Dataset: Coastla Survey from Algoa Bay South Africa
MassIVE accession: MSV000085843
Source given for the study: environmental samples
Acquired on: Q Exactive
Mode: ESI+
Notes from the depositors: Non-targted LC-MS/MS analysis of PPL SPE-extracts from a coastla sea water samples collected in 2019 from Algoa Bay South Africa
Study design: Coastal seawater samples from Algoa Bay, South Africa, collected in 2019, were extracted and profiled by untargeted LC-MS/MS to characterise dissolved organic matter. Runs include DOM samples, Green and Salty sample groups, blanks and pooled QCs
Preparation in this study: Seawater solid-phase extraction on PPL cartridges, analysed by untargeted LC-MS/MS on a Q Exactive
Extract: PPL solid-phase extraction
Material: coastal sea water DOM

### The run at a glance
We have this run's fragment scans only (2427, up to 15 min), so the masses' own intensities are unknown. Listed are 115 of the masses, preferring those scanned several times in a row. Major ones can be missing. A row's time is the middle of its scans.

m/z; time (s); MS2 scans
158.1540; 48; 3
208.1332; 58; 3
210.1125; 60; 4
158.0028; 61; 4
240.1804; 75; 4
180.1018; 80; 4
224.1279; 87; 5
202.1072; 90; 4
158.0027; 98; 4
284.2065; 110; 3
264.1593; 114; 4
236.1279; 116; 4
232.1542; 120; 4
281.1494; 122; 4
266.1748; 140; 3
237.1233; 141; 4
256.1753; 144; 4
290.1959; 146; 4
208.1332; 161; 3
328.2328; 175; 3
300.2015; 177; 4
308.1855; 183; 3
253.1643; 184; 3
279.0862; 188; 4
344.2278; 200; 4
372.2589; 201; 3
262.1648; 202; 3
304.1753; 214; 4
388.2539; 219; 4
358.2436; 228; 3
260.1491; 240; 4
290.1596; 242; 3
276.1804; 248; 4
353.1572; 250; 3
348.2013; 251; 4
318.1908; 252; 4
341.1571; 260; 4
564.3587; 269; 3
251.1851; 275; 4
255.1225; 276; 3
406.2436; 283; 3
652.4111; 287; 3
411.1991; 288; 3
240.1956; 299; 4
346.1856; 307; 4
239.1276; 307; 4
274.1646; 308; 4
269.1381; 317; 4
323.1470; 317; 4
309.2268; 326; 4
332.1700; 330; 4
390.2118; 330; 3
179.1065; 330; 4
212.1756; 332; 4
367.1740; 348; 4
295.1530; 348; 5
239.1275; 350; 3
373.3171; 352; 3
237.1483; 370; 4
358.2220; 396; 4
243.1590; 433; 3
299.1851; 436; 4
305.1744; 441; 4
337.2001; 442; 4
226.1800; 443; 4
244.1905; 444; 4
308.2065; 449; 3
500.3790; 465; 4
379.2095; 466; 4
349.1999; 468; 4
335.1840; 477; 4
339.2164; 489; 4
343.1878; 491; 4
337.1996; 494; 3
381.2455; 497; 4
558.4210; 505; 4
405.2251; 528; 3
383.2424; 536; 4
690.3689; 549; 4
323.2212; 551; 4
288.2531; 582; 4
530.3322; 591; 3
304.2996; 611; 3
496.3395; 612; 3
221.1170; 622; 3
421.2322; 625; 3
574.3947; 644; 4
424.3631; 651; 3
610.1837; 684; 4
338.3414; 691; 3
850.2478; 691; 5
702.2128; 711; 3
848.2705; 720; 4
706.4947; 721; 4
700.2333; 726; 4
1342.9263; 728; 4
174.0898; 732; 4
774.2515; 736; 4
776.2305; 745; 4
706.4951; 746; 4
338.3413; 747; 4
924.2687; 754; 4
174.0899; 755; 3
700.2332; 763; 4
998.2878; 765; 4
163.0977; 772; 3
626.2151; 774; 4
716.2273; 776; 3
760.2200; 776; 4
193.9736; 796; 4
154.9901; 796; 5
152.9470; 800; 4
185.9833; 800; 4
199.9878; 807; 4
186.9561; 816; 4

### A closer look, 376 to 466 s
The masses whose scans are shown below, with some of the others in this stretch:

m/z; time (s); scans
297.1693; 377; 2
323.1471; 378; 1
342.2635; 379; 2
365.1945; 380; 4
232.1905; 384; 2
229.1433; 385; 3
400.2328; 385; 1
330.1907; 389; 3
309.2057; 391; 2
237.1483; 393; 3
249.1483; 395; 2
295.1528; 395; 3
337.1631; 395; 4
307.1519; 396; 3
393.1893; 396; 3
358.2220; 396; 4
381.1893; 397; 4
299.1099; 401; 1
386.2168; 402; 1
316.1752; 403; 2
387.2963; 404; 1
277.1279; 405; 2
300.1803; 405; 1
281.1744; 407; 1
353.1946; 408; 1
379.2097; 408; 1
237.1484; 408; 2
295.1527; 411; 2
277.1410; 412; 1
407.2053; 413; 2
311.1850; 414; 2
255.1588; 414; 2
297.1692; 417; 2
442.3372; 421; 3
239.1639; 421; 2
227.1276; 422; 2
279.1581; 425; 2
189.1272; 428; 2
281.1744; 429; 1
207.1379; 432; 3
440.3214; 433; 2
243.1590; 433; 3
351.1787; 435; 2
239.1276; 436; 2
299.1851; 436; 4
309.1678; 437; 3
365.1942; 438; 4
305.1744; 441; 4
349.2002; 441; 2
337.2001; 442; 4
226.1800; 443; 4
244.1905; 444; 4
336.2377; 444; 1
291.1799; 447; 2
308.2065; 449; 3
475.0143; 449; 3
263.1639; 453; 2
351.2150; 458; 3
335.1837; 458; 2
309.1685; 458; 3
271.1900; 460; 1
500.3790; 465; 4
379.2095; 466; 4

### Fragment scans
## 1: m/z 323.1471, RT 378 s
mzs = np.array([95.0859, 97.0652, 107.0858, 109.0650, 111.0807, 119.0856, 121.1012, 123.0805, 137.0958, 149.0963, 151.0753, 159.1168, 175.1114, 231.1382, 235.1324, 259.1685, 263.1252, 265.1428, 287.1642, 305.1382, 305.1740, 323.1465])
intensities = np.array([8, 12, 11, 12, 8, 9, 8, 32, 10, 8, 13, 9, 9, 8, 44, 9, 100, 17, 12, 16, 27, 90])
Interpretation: Tentative composition C15H24NaO6+. Another ion of the same compound would help confirm this. Estimated probability 0.86.
Peak assignments:
  323.1465: precursor
  263.1252: C13H20NaO4+ (C2H4O2 lost)
  231.1382: C15H19O2+
  175.1114: C12H15O+
  159.1168: C12H15+
  151.0753: C9H11O2+ (C6H13NaO4 lost)
  149.0963: C10H13O+ (C5H11NaO5 lost)
  137.0958: C9H13O+ (C6H11NaO5 lost)
  119.0856: C9H11+
  111.0807: C7H11O+
  109.0650: C7H9O+
  107.0858: C8H11+
  97.0652: C6H9O+
  95.0859: C7H11+

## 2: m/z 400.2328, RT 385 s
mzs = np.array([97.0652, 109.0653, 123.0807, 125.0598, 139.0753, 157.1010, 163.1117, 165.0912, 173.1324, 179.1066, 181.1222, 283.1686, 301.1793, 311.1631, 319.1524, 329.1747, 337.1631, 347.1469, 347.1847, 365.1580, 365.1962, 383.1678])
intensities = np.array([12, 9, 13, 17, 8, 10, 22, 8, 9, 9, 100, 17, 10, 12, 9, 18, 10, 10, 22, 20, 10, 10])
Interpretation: Likely formula C20H30O7 ([M+NH4]+, ion C20H34NO7+). This scan alone may not settle the call. Estimated probability 0.88.
Peak assignments:
  365.1962: C20H29O6+ (H2O + NH3 lost)
  329.1747: C20H25O4+
  181.1222: C11H17O2+
  179.1066: C11H15O2+
  173.1324: C13H17+
  165.0912: C10H13O2+
  163.1117: C11H15O+
  157.1010: C12H13+
  139.0753: C8H11O2+
  125.0598: C7H9O2+
  109.0653: C7H9O+
  97.0652: C6H9O+

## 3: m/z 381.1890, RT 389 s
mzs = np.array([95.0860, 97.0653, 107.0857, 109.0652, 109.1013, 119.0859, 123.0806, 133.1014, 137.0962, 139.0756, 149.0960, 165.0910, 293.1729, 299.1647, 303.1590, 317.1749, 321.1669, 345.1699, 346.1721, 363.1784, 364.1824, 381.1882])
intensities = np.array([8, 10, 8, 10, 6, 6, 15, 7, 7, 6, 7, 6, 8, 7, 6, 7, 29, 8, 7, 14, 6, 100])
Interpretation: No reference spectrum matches. Tentative formulas, best first: C18H30NaO7+, score 0.26. Losses from the precursor: H2O to 363.1784, 2 H2O to 345.1699, CH2O2 + H2O to 317.1749. Small ions: 149.0960 C10H13O+, 137.0962 C9H13O+, 133.1014 C10H13+, 119.0859 C9H11+, 109.1013 C8H13+, 109.0652 C7H9O+, 107.0857 C8H11+, 97.0653 C6H9O+, 95.0860 C7H11+.

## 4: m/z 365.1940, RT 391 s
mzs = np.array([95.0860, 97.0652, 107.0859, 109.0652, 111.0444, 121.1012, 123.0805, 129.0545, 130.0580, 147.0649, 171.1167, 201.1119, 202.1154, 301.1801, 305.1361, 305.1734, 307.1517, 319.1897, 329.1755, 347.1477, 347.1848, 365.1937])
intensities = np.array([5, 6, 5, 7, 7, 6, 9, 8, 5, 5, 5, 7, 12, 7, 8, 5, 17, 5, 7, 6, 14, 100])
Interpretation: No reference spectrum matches. No formula scored well. Losses from the precursor: H2O to 347.1848, CH2O2 to 319.1897, C2H4O2 to 305.1734, CH2O2 + H2O to 301.1801. Small ions: 171.1167 C13H15+, 129.0545 C6H9O3+, 111.0444 C6H7O2+, 109.0652 C7H9O+, 107.0859 C8H11+, 97.0652 C6H9O+, 95.0860 C7H11+.

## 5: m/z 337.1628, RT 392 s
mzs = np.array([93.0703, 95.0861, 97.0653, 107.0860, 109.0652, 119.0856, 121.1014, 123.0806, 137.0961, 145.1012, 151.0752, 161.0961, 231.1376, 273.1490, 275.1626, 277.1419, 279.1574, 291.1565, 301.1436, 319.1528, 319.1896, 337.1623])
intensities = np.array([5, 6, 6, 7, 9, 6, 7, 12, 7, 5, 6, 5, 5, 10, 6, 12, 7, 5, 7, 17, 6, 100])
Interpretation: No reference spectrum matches. No formula scored well. Losses from the precursor: H2O to 319.1528, 2 H2O to 301.1436, C2H4O2 to 277.1419. Small ions: 161.0961 C11H13O+, 145.1012 C11H13+, 137.0961 C9H13O+, 119.0856 C9H11+, 109.0652 C7H9O+, 107.0860 C8H11+, 97.0653 C6H9O+, 95.0861 C7H11+, 93.0703 C7H9+.

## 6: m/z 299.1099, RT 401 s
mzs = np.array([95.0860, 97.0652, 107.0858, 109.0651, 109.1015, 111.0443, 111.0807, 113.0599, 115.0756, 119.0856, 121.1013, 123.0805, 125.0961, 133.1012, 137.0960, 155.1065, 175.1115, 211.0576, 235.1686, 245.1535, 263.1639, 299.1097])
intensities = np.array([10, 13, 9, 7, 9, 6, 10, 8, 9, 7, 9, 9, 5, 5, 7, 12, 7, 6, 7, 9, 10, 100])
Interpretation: [M+Na]+ of C12H20O7, probably Triethyl citrate, CCOC(=O)CC(O)(CC(=O)OCC)C(=O)OCC. Estimated probability 0.88. Likely class: Carboxylic acids and derivatives. Another ion of the same compound would help confirm this.
Peak assignments:
  299.1097: precursor
  211.0576: C8H12NaO5+ (C4H8O2 lost)
  155.1065: C9H15O2+ (C3H5NaO5 lost)
  137.0960: C9H13O+ (C3H7NaO6 lost)
  133.1012: C10H13+
  125.0961: C8H13O+ (C4H7NaO6 lost)
  119.0856: C9H11+
  115.0756: C6H11O2+ (C6H9NaO5 lost)
  113.0599: C6H9O2+ (C6H11NaO5 lost)
  111.0807: C7H11O+ (C5H9NaO6 lost)
  111.0443: C6H7O2+ (C6H13NaO5 lost)
  109.1015: C8H13+ (C4H7NaO7 lost)
  109.0651: C7H9O+ (C5H11NaO6 lost)
  107.0858: C8H11+ (C4H9NaO7 lost)
  97.0652: C6H9O+
  95.0860: C7H11+

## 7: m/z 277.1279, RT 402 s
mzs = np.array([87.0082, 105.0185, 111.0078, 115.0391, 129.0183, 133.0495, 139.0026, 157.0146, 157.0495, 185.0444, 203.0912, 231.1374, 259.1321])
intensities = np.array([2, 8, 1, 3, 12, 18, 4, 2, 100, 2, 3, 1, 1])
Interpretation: Elutes with scan 6, and together they fit one molecule, C12H20O7, as [M+Na]+ there and [M+H]+ here. C12H20O7, seen as [M+H]+. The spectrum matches Triethyl citrate, CCOC(=O)CC(O)(CC(=O)OCC)C(=O)OCC (MSI level 2).
Peak assignments:
  203.0912: C9H15O5+ (C3H6O2 lost)
  157.0495: C7H9O4+ (C5H12O3 lost)
  133.0495: C5H9O4+ (C7H12O3 lost)
  129.0183: C5H5O4+ (C7H16O3 lost)
  115.0391: C5H7O3+ (C7H14O4 lost)
  111.0078: C5H3O3+
  105.0185: C3H5O4+ (C9H16O3 lost)
  87.0082: C3H3O3+ (C9H18O4 lost)

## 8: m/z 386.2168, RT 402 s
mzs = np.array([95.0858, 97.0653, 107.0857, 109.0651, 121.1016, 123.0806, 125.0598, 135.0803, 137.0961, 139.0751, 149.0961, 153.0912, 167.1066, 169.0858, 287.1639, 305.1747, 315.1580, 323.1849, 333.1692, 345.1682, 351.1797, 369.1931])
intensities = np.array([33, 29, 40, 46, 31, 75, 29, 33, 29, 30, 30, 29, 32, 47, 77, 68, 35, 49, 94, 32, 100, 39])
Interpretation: Tentative composition C19H32NO7+. Estimated probability 0.88.
Peak assignments:
  305.1747: C18H25O4+
  287.1639: C18H23O3+
  169.0858: C9H13O3+
  167.1066: C10H15O2+
  153.0912: C9H13O2+
  149.0961: C10H13O+
  139.0751: C8H11O2+
  137.0961: C9H13O+
  135.0803: C9H11O+
  125.0598: C7H9O2+
  109.0651: C7H9O+
  107.0857: C8H11+
  97.0653: C6H9O+
  95.0858: C7H11+

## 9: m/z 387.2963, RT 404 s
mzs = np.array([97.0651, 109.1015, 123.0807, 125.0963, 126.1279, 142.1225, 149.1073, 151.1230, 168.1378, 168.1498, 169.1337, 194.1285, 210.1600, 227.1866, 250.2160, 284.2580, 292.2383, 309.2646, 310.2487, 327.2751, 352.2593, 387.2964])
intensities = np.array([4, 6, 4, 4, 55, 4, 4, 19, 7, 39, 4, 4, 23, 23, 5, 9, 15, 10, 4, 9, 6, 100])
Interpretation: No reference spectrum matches. Tentative formulas, best first: C19H39N4O4+, score 0.88. The first would be C19H38N4O4 as [M+H]+. Assuming C19H39N4O4+: fragment formulas: 352.2593 C19H34N3O3+, 327.2751 C17H35N4O2+, 310.2487 C17H32N3O2+, 309.2646 C17H33N4O+, 292.2383 C17H30N3O+, 227.1866 C11H23N4O+, 210.1600 C11H20N3O+, 194.1285 C10H16N3O+, 169.1337 C9H17N2O+, 168.1498 C9H18N3+, 168.1378 C10H18NO+, 151.1230 C9H15N2+, 149.1073 C9H13N2+, 142.1225 C8H16NO+, 126.1279 C8H16N+, 125.0963 C8H13O+, 109.1015 C8H13+, 97.0651 C6H9O+. Losses from the precursor: H2O + NH3 to 352.2593, C2H4O2 to 327.2751.

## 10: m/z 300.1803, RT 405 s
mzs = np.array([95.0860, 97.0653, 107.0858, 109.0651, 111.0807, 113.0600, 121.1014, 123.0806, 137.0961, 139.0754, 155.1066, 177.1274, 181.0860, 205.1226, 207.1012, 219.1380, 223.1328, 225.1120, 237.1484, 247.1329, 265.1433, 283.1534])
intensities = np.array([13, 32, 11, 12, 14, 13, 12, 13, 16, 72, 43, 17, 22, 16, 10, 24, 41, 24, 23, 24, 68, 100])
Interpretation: Likely formula C15H22O5 ([M+NH4]+, ion C15H26NO5+). Estimated probability 0.95.
Peak assignments:
  265.1433: C15H21O4+ (H2O + NH3 lost)
  247.1329: C15H19O3+ (2 H2O + NH3 lost)
  237.1484: C14H21O3+ (CH5NO2 lost)
  225.1120: C12H17O4+ (C3H9NO lost)
  223.1328: C13H19O3+ (C2H7NO2 lost)
  219.1380: C14H19O2+
  207.1012: C12H15O3+
  205.1226: C13H17O2+
  181.0860: C10H13O3+ (C5H13NO2 lost)
  177.1274: C12H17O+ (C3H9NO4 lost)
  155.1066: C9H15O2+ (C6H11NO3 lost)
  139.0754: C8H11O2+ (C7H15NO3 lost)
  137.0961: C9H13O+ (C6H13NO4 lost)
  113.0600: C6H9O2+ (C9H17NO3 lost)
  111.0807: C7H11O+ (C8H15NO4 lost)
  109.0651: C7H9O+ (C8H17NO4 lost)
  107.0858: C8H11+ (C7H15NO5 lost)
  97.0653: C6H9O+
  95.0860: C7H11+

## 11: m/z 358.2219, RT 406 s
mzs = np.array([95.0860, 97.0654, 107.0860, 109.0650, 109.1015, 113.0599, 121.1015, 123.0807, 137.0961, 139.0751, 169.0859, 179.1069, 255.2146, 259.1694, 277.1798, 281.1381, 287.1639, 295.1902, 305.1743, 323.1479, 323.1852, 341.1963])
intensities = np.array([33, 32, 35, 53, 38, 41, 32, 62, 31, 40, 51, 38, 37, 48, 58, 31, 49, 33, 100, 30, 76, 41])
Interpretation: Likely formula C18H28O6 ([M+NH4]+, ion C18H32NO6+). Estimated probability 0.96.
Peak assignments:
  341.1963: C18H29O6+ (NH3 lost)
  323.1852: C18H27O5+ (H2O + NH3 lost)
  295.1902: C17H27O4+ (CH5NO2 lost)
  287.1639: C18H23O3+
  281.1381: C15H21O5+
  277.1798: C17H25O3+
  259.1694: C17H23O2+
  179.1069: C11H15O2+ (C7H17NO4 lost)
  169.0859: C9H13O3+ (C9H19NO3 lost)
  139.0751: C8H11O2+
  137.0961: C9H13O+
  113.0599: C6H9O2+
  109.1015: C8H13+
  109.0650: C7H9O+
  107.0860: C8H11+
  97.0654: C6H9O+
  95.0860: C7H11+

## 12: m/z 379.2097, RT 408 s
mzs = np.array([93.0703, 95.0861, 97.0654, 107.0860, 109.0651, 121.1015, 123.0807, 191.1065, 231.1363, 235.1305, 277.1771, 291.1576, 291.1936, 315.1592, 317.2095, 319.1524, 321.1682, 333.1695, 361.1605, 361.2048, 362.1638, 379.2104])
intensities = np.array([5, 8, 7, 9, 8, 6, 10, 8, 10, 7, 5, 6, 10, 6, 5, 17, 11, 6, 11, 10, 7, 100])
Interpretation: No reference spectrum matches. No formula scored well. Losses from the precursor: C2H6O to 333.1695. Small ions: 109.0651 C7H9O+, 107.0860 C8H11+, 97.0654 C6H9O+, 95.0861 C7H11+, 93.0703 C7H9+.

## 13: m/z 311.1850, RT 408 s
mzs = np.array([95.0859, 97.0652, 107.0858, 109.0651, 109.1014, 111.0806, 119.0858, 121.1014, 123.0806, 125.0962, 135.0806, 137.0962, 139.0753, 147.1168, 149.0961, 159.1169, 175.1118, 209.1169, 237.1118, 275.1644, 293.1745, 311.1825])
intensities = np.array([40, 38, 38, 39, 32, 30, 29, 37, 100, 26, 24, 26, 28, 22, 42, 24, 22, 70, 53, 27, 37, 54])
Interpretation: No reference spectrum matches. No formula scored well. Losses from the precursor: H2O to 293.1745, 2 H2O to 275.1644. Small ions: 159.1169 C12H15+, 149.0961 C10H13O+, 147.1168 C11H15+, 137.0962 C9H13O+, 135.0806 C9H11O+, 125.0962 C8H13O+, 119.0858 C9H11+, 111.0806 C7H11O+, 109.1014 C8H13+, 109.0651 C7H9O+, 107.0858 C8H11+, 97.0652 C6H9O+, 95.0859 C7H11+.

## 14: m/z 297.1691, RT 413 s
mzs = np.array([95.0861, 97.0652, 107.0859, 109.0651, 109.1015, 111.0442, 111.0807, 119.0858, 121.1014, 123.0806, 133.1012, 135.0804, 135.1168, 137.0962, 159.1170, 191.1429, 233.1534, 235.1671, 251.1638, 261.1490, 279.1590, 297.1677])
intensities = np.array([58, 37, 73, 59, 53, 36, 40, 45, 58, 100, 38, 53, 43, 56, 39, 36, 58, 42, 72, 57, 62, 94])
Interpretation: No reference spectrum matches. No formula scored well. Losses from the precursor: H2O to 279.1590, 2 H2O to 261.1490, CH2O2 to 251.1638, CH2O2 + H2O to 233.1534. Small ions: 159.1170 C12H15+, 137.0962 C9H13O+, 135.1168 C10H15+, 135.0804 C9H11O+, 133.1012 C10H13+, 119.0858 C9H11+, 111.0807 C7H11O+, 111.0442 C6H7O2+, 109.1015 C8H13+, 109.0651 C7H9O+, 107.0859 C8H11+, 97.0652 C6H9O+, 95.0861 C7H11+.

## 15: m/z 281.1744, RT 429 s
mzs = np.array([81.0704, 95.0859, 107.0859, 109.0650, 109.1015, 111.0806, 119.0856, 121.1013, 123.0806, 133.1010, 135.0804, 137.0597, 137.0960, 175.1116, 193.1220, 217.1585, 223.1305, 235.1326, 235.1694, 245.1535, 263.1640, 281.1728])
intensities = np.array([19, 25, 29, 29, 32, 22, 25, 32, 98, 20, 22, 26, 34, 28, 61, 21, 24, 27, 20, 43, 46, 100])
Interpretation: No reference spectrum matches. No formula scored well. Losses from the precursor: H2O to 263.1640, 2 H2O to 245.1535, C2H6O to 235.1326, CH2O2 + H2O to 217.1585. Small ions: 137.0960 C9H13O+, 135.0804 C9H11O+, 133.1010 C10H13+, 119.0856 C9H11+, 111.0806 C7H11O+, 109.1015 C8H13+, 109.0650 C7H9O+, 107.0859 C8H11+, 95.0859 C7H11+, 81.0704 C6H9+.

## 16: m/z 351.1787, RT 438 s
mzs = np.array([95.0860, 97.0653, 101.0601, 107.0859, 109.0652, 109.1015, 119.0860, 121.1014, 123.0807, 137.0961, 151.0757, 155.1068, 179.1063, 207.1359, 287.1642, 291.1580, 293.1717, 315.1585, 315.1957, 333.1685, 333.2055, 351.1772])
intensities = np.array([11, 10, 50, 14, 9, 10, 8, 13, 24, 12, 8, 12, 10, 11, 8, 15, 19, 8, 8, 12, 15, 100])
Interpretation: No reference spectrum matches. No formula scored well. Losses from the precursor: H2O to 333.1685, 2 H2O to 315.1585, C2H4O2 to 291.1580, CH2O2 + H2O to 287.1642. Small ions: 155.1068 C9H15O2+, 137.0961 C9H13O+, 119.0860 C9H11+, 109.1015 C8H13+, 109.0652 C7H9O+, 107.0859 C8H11+, 101.0601 C5H9O2+, 97.0653 C6H9O+, 95.0860 C7H11+.

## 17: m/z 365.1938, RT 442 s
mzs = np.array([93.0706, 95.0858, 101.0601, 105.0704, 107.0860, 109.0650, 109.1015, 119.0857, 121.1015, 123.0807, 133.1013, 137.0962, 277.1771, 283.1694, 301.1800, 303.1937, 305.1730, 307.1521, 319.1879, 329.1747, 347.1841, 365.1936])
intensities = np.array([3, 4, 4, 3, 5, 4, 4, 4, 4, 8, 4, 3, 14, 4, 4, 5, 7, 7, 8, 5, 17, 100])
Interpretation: Tentative composition C18H30NaO6+. This scan alone may not settle the call. Estimated probability 0.57.
Peak assignments:
  365.1936: precursor
  347.1841: C18H28NaO5+ (H2O lost)
  319.1879: C17H28NaO4+ (CH2O2 lost)
  307.1521: C15H24NaO5+ (C3H6O lost)
  305.1730: C16H26NaO4+ (C2H4O2 lost)
  303.1937: C17H28NaO3+ (CH2O3 lost)
  277.1771: C15H26NaO3+ (C3H4O3 lost)
  137.0962: C9H13O+
  133.1013: C10H13+
  119.0857: C9H11+
  109.1015: C8H13+
  109.0650: C7H9O+
  107.0860: C8H11+
  105.0704: C8H9+
  101.0601: C5H9O2+
  95.0858: C7H11+
  93.0706: C7H9+

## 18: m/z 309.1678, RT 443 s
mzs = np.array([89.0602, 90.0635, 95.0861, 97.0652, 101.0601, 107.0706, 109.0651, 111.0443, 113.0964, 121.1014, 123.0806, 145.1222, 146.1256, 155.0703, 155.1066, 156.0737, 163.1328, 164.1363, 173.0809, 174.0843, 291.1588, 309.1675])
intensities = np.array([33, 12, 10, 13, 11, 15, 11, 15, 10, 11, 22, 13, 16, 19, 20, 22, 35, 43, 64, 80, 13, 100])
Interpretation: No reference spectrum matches. No formula scored well. Losses from the precursor: H2O to 291.1588. Small ions: 163.1328 C8H19O3+, 155.1066 C9H15O2+, 155.0703 C8H11O3+, 145.1222 C8H17O2+, 113.0964 C7H13O+, 111.0443 C6H7O2+, 109.0651 C7H9O+, 107.0706 C4H11O3+, 101.0601 C5H9O2+, 97.0652 C6H9O+, 95.0861 C7H11+, 89.0602 C4H9O2+. Commonly read as 89.0602 (polyethylene glycol unit), though other structures fit.

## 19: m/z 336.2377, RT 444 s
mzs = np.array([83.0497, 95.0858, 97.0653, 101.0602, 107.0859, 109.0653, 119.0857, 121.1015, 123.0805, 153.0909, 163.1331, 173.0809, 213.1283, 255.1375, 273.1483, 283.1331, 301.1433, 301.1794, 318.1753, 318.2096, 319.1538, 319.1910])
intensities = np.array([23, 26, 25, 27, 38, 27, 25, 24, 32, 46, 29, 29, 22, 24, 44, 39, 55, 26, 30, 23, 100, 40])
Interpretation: Tentative composition C16H34NO6+. This spectrum alone may not be enough to confirm it. Estimated probability 0.72.
Peak assignments:
  173.0809: C8H13O4+
  163.1331: C8H19O3+ (C8H15NO3 lost)
  153.0909: C9H13O2+
  119.0857: C9H11+
  109.0653: C7H9O+
  107.0859: C8H11+
  101.0602: C5H9O2+
  97.0653: C6H9O+
  95.0858: C7H11+
  83.0497: C5H7O+

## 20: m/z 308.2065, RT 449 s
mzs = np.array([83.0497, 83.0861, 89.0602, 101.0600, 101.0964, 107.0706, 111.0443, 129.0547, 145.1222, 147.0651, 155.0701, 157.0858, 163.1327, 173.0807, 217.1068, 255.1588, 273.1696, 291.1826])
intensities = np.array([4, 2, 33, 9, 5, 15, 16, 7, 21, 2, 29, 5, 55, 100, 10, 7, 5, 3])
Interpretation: Ion formula C14H30NO6+; adduct and structure open. Estimated probability 1.00.
Peak assignments:
  273.1696: C14H25O5+ (H2O + NH3 lost)
  255.1588: C14H23O4+ (2 H2O + NH3 lost)
  163.1327: C8H19O3+ (C6H11NO3 lost)
  157.0858: C8H13O3+
  155.0701: C8H11O3+
  145.1222: C8H17O2+ (C6H13NO4 lost)
  129.0547: C6H9O3+
  111.0443: C6H7O2+
  107.0706: C4H11O3+
  101.0964: C6H13O+
  101.0600: C5H9O2+
  89.0602: C4H9O2+
  83.0497: C5H7O+

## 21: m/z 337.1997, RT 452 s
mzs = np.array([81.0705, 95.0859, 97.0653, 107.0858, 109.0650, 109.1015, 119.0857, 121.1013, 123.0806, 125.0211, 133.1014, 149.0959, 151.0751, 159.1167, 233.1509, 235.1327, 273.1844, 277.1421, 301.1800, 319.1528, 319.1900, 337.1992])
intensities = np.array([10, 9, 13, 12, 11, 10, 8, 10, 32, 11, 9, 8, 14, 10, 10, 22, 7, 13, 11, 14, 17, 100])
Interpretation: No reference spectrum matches. No formula scored well. Losses from the precursor: H2O to 319.1900, 2 H2O to 301.1800, CH2O2 + H2O to 273.1844. Small ions: 159.1167 C12H15+, 133.1014 C10H13+, 119.0857 C9H11+, 109.1015 C8H13+, 109.0650 C7H9O+, 107.0858 C8H11+, 97.0653 C6H9O+, 95.0859 C7H11+, 81.0705 C6H9+.

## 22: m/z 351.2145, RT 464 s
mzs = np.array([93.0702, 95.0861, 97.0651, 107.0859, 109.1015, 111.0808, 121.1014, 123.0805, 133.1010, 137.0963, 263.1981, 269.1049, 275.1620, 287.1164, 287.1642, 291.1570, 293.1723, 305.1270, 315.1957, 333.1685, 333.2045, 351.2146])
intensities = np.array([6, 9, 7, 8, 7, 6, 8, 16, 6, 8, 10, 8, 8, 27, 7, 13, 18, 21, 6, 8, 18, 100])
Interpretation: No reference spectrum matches. No formula scored well. Losses from the precursor: H2O to 333.2045. Small ions: 137.0963 C9H13O+, 133.1010 C10H13+, 111.0808 C7H11O+, 109.1015 C8H13+, 107.0859 C8H11+, 97.0651 C6H9O+, 95.0861 C7H11+, 93.0702 C7H9+.

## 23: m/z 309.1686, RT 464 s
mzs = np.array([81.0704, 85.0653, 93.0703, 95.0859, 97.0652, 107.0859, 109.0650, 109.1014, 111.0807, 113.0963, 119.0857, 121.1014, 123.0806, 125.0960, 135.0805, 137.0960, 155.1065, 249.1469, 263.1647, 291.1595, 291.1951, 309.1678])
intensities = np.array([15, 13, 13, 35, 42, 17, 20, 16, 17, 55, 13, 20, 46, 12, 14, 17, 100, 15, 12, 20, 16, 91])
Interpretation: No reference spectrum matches. Tentative formulas, best first: C17H25O5+, score 0.87. Assuming C17H25O5+: fragments: 291.1595 C17H23O4+, 263.1647 C16H23O3+, 155.1065 C9H15O2+, 137.0960 C9H13O+, 135.0805 C9H11O+, 125.0960 C8H13O+, 119.0857 C9H11+, 113.0963 C7H13O+, 111.0807 C7H11O+, 109.1014 C8H13+, 109.0650 C7H9O+, 107.0859 C8H11+, 97.0652 C6H9O+, 95.0859 C7H11+, 93.0703 C7H9+, 85.0653 C5H9O+, 81.0704 C6H9+. Losses from the precursor: H2O to 291.1595, CH2O2 to 263.1647.

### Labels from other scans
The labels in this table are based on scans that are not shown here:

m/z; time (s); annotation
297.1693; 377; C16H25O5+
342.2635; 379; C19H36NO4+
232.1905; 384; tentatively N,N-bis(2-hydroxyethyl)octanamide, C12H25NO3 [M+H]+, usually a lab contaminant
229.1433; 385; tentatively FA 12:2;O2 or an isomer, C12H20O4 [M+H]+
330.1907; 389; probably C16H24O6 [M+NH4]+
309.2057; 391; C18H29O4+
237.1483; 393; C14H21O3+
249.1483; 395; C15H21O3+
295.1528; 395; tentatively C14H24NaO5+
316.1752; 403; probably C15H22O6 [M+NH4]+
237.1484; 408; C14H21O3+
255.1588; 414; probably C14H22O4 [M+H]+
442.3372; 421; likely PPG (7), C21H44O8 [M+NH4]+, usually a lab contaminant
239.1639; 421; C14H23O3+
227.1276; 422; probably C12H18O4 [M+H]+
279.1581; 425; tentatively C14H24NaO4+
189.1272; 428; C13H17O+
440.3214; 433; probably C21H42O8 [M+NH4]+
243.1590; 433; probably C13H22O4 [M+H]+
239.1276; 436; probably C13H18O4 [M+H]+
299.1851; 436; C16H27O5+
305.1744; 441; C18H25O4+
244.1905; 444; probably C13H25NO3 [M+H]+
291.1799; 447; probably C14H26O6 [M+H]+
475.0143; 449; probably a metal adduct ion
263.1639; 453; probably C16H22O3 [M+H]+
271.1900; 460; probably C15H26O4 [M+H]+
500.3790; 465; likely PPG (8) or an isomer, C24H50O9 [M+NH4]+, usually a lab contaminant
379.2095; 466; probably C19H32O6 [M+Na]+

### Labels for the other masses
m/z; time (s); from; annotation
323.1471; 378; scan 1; tentatively C15H24NaO6+
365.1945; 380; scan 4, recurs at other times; unknown (perhaps background, or a peak's tail)
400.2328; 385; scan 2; probably C20H30O7 [M+NH4]+
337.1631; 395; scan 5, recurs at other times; unknown (perhaps background, or a peak's tail)
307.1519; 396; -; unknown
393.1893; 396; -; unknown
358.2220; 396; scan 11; probably C18H28O6 [M+NH4]+
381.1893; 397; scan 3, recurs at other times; unknown (perhaps background, or a peak's tail)
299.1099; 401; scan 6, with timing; probably [M+Na]+ of the molecule that gives 277.1279 (putatively Triethyl citrate), usually a lab contaminant
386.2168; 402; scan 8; tentatively C19H32NO7+
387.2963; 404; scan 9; unknown
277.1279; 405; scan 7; putatively Triethyl citrate, C12H20O7 [M+H]+, usually a lab contaminant
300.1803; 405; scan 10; probably C15H22O5 [M+NH4]+
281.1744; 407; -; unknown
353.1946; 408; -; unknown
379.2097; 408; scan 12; unknown
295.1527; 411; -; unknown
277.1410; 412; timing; probably [M+Na]+ of the molecule that gives 255.1588 (C14H22O4)
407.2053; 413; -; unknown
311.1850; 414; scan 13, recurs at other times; unknown (perhaps background, or a peak's tail)
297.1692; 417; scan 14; unknown
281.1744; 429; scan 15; unknown
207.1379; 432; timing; probably [M+H-2H2O]+ of the molecule that gives 243.1590 (C13H22O4)
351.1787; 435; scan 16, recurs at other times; unknown (perhaps background, or a peak's tail)
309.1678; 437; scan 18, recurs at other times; unknown (perhaps background, or a peak's tail)
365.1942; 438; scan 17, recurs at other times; tentatively C18H30NaO6+ (perhaps background, or a peak's tail)
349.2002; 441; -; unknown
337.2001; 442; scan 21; unknown
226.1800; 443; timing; probably [M+H-H2O]+ of the molecule that gives 244.1905 (C13H25NO3)
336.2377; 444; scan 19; tentatively C16H34NO6+
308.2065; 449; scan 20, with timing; probably [M+NH4]+ of the molecule that gives 291.1799 (C14H26O6)
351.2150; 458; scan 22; unknown
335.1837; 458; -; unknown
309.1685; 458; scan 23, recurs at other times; unknown (perhaps background, or a peak's tail)

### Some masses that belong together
- At 405 s, 2 masses probably come from one molecule, putatively Triethyl citrate (C12H20O7), usually a lab contaminant: 277.1279 [M+H]+ and 299.1099 [M+Na]+.
- At 414 s, 2 masses probably come from one molecule, C14H22O4: 255.1588 [M+H]+ and 277.1410 [M+Na]+.
- At 433 s, 2 masses probably come from one molecule, C13H22O4: 243.1590 [M+H]+ and 207.1379 [M+H-2H2O]+.
- At 444 s, 2 masses probably come from one molecule, C13H25NO3: 244.1905 [M+H]+ and 226.1800 [M+H-H2O]+.
- At 447 s, 2 masses probably come from one molecule, C14H26O6: 291.1799 [M+H]+ and 308.2065 [M+NH4]+.